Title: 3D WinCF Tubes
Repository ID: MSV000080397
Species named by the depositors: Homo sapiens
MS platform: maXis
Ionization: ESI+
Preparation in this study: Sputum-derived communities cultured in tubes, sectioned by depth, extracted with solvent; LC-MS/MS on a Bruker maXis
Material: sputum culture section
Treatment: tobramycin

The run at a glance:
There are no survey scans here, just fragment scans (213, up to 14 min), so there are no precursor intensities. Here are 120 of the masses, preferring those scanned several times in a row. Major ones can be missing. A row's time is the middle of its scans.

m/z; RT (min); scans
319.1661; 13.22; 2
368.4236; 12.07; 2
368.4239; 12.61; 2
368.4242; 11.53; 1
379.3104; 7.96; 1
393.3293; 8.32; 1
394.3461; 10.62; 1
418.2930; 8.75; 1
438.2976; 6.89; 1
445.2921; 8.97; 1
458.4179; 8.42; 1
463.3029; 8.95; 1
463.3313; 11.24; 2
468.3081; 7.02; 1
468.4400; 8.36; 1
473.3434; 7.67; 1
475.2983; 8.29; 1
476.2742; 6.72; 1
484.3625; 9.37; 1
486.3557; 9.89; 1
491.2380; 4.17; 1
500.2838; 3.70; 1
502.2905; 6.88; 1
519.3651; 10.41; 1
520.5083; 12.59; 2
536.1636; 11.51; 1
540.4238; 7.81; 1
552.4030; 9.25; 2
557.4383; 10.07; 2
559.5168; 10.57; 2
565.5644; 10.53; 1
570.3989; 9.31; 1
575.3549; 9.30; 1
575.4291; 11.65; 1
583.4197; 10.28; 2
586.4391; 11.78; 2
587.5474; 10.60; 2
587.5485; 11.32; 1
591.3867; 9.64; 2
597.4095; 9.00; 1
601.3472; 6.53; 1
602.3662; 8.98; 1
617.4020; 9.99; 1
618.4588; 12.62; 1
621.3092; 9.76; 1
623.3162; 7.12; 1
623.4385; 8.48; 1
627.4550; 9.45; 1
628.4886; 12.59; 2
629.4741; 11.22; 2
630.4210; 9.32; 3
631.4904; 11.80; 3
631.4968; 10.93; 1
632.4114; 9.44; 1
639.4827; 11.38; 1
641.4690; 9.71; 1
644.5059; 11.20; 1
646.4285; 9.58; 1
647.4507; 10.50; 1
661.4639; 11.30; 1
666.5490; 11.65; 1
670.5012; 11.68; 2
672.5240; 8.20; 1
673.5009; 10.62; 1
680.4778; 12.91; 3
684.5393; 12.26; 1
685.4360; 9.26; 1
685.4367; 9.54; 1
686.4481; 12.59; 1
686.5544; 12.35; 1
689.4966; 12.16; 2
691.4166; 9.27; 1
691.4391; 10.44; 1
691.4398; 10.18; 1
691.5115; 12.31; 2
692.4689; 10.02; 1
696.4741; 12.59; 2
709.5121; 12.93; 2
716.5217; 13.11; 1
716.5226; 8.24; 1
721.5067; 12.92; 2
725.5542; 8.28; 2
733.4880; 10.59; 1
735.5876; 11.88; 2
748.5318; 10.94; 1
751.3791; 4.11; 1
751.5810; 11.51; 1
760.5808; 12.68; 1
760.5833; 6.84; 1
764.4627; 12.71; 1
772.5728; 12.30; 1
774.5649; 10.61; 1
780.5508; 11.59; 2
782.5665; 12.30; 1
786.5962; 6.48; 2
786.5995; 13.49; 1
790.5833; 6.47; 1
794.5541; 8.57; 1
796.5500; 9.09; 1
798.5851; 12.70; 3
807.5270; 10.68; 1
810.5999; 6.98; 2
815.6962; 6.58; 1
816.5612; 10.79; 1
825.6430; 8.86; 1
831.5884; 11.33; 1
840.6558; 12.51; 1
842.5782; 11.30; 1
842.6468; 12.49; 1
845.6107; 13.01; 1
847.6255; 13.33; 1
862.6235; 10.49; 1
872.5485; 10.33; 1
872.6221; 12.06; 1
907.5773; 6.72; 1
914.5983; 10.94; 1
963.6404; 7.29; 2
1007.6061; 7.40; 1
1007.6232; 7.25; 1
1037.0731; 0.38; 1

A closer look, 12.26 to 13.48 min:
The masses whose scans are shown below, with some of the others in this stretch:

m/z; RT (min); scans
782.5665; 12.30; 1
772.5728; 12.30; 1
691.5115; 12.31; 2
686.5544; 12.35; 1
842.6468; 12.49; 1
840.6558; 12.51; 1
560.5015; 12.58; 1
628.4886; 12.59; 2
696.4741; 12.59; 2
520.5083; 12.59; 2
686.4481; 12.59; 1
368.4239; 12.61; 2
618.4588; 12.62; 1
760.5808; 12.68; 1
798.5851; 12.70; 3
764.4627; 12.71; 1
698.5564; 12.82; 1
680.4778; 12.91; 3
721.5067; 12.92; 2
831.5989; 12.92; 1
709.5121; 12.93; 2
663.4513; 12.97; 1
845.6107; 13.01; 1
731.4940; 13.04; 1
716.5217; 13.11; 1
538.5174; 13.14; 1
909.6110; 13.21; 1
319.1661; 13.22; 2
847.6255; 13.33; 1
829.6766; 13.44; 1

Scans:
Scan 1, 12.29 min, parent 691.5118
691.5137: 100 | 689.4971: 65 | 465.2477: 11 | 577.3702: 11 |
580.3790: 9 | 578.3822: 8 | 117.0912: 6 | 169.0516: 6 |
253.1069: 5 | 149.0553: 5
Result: Best ion formula, uncertain: C39H72NaO8+. Another ion of the same compound would help confirm this.

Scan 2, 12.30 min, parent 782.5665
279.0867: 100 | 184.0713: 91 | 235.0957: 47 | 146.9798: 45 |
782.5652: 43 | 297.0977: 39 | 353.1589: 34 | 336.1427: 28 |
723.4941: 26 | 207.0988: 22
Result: Best ion formula, uncertain: C44H81NO8P+.

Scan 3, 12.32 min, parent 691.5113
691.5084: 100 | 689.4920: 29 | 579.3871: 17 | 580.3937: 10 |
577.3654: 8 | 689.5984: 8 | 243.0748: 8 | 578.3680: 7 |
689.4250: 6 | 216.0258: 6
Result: Best ion formula, uncertain: C39H72NaO8+. Another ion of the same compound would help confirm this.

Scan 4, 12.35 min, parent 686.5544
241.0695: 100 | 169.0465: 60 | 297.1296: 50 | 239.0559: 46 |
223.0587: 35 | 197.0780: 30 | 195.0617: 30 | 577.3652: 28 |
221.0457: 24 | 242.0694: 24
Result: Best ion formula, uncertain: C39H76NO8+.

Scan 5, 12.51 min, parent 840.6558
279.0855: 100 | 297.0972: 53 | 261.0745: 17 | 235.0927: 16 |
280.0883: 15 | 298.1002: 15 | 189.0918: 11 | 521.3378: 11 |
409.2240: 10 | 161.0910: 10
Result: C48H90NO10+; most likely C48H86O10 as [M+NH4]+. No structure assigned. A better scan would help confirm this. (p = 0.75).
Peak formulas, by exact mass: m/z 189.0918 C12H13O2+; m/z 261.0745 C14H13O5+; m/z 279.0855 C14H15O6+; m/z 297.0972 C14H17O7+

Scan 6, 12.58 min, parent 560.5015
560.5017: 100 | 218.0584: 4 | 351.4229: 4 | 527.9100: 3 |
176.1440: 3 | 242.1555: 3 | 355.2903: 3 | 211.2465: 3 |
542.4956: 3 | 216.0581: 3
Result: Ion formula C34H67NNaO3+; adduct and structure open. Another ion of the same compound would help confirm this.

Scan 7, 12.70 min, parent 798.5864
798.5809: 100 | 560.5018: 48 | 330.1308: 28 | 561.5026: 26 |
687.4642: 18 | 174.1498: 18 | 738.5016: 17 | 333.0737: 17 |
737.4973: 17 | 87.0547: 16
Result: Small ions: 87.0547 C3H7N2O+.

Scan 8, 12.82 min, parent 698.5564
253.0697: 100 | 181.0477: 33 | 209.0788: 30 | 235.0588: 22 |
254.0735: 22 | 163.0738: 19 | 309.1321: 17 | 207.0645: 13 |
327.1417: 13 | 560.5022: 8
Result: Best ion formula, uncertain: C40H76NO8+. (p = 0.69).
Peak formulas, by exact mass: m/z 163.0738 C10H11O2+; m/z 181.0477 C9H9O4+; m/z 207.0645 C11H11O4+; m/z 209.0788 C11H13O4+; m/z 235.0588 C12H11O5+; m/z 253.0697 C12H13O6+; m/z 309.1321 C16H21O6+; m/z 327.1417 C16H23O7+; m/z 560.5022 C36H66NO3+

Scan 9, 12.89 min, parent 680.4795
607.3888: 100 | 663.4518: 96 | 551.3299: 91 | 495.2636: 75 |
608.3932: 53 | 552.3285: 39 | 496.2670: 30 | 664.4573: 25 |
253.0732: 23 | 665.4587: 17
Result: [M+NH4]+ of C42H63O4P, probably Tris(2,4-di-tert-butylphenyl)phosphate, CC(C)(C)c1ccc(OP(=O)(Oc2ccc(C(C)(C)C)cc2C(C)(C)C)Oc2ccc(C(C)(C)C)cc2C(C)(C)C)c(C(C)(C)C)c1. (p = 0.82). Class: Organic phosphoric acids and derivatives.
Peak formulas, by exact mass: m/z 495.2636 C30H40O4P+; m/z 551.3299 C34H48O4P+; m/z 607.3888 C38H56O4P+ loss of C4H11N; m/z 663.4518 C42H64O4P+ loss of NH3
Ranked candidates for C42H63O4P [M+NH4]+: 82% Tris(2,4-di-tert-butylphenyl)phosphate, CC(C)(C)c1ccc(OP(=O)(Oc2ccc(C(C)(C)C)cc2C(C)(C)C)Oc2ccc(C(C)(C)C)cc2C(C)(C)C)c(C(C)(C)C)c1; 18% none of these

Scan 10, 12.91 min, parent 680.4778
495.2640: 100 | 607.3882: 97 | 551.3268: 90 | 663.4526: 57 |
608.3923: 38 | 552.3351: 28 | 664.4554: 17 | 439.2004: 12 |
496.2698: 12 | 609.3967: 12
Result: [M+NH4]+ of C42H63O4P, probably Tris(2,4-di-tert-butylphenyl)phosphate, CC(C)(C)c1ccc(OP(=O)(Oc2ccc(C(C)(C)C)cc2C(C)(C)C)Oc2ccc(C(C)(C)C)cc2C(C)(C)C)c(C(C)(C)C)c1. (p = 0.72).
Peak formulas, by exact mass: m/z 439.2004 C26H32O4P+; m/z 495.2640 C30H40O4P+; m/z 551.3268 C34H48O4P+; m/z 607.3882 C38H56O4P+ loss of C4H11N; m/z 663.4526 C42H64O4P+ loss of NH3
Ranked candidates for C42H63O4P [M+NH4]+: 72% Tris(2,4-di-tert-butylphenyl)phosphate, CC(C)(C)c1ccc(OP(=O)(Oc2ccc(C(C)(C)C)cc2C(C)(C)C)Oc2ccc(C(C)(C)C)cc2C(C)(C)C)c(C(C)(C)C)c1; 28% none of these

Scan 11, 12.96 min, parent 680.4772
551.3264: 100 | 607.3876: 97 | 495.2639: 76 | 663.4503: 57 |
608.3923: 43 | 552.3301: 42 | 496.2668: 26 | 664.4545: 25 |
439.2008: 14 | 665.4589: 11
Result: [M+NH4]+ of C42H63O4P, probably Tris(2,4-di-tert-butylphenyl)phosphate, CC(C)(C)c1ccc(OP(=O)(Oc2ccc(C(C)(C)C)cc2C(C)(C)C)Oc2ccc(C(C)(C)C)cc2C(C)(C)C)c(C(C)(C)C)c1. (p = 0.74). Class: Organic phosphoric acids and derivatives.
Peak formulas, by exact mass: m/z 439.2008 C26H32O4P+; m/z 495.2639 C30H40O4P+; m/z 551.3264 C34H48O4P+; m/z 607.3876 C38H56O4P+ loss of C4H11N; m/z 663.4503 C42H64O4P+ loss of NH3
Ranked candidates for C42H63O4P [M+NH4]+: 74% Tris(2,4-di-tert-butylphenyl)phosphate, CC(C)(C)c1ccc(OP(=O)(Oc2ccc(C(C)(C)C)cc2C(C)(C)C)Oc2ccc(C(C)(C)C)cc2C(C)(C)C)c(C(C)(C)C)c1; 26% none of these

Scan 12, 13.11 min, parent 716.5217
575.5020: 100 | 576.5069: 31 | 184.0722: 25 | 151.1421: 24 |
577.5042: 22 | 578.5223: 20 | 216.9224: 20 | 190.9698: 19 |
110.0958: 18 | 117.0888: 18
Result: Best ion formula, uncertain: C39H75NO8P+.

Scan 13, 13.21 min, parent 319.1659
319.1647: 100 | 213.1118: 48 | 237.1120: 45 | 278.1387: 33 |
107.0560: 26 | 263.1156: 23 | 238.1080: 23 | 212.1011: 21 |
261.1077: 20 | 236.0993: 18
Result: Tentative formulas, best first: C17H23N2O4+, score 0.66. Assuming C17H23N2O4+: assigned ions: 278.1387 C15H20NO4+, 238.1080 C12H16NO4+, 237.1120 C13H17O4+, 213.1118 C11H17O4+.

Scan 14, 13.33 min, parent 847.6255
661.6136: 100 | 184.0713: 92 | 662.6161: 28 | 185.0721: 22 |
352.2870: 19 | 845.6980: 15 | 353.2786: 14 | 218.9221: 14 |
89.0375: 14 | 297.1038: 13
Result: Tentatively the lipid PS 40:1 (C46H88NO10P, [M+H]+). The selected precursor is its M+1 isotope peak. (p = 0.66)

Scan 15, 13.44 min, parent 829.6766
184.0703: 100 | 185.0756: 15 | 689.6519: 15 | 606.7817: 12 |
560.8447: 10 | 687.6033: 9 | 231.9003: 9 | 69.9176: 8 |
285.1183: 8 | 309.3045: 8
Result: Best ion formula, uncertain: C47H94N2O7P+.

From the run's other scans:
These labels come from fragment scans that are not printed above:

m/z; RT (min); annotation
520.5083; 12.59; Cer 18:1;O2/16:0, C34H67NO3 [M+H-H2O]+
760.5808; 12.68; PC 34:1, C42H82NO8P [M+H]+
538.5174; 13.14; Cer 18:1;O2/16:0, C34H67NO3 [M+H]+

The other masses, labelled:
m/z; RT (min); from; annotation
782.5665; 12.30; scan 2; tentatively C44H81NO8P+
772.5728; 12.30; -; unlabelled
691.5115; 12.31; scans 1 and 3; tentatively C39H72NaO8+
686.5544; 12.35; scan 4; tentatively C39H76NO8+
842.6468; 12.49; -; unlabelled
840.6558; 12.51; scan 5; probably C48H86O10 [M+NH4]+
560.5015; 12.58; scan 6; probably C34H67NNaO3+
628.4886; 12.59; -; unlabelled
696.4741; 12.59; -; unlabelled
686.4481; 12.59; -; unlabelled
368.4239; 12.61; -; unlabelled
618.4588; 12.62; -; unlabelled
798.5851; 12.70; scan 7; unlabelled
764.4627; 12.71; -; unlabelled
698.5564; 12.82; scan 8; tentatively C40H76NO8+
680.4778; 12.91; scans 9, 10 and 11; likely Tris(2,4-di-tert-butylphenyl)phosphate, C42H63O4P [M+NH4]+, usually a lab contaminant
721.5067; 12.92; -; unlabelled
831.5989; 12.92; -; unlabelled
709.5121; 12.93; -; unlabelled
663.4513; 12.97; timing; probably [M+H]+ of the molecule that gives 680.4778 (likely Tris(2,4-di-tert-butylphenyl)phosphate), usually a lab contaminant
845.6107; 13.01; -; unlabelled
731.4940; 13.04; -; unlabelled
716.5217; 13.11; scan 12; tentatively C39H75NO8P+
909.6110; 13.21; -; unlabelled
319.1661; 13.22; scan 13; unlabelled
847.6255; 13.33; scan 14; perhaps an isotope peak of C46H89NO10P+
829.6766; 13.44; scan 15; tentatively C47H94N2O7P+

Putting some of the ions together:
- At 12.91 min, 2 masses probably come from one molecule, likely Tris(2,4-di-tert-butylphenyl)phosphate (C42H63O4P), usually a lab contaminant: 680.4778 [M+NH4]+ and 663.4513 [M+H]+.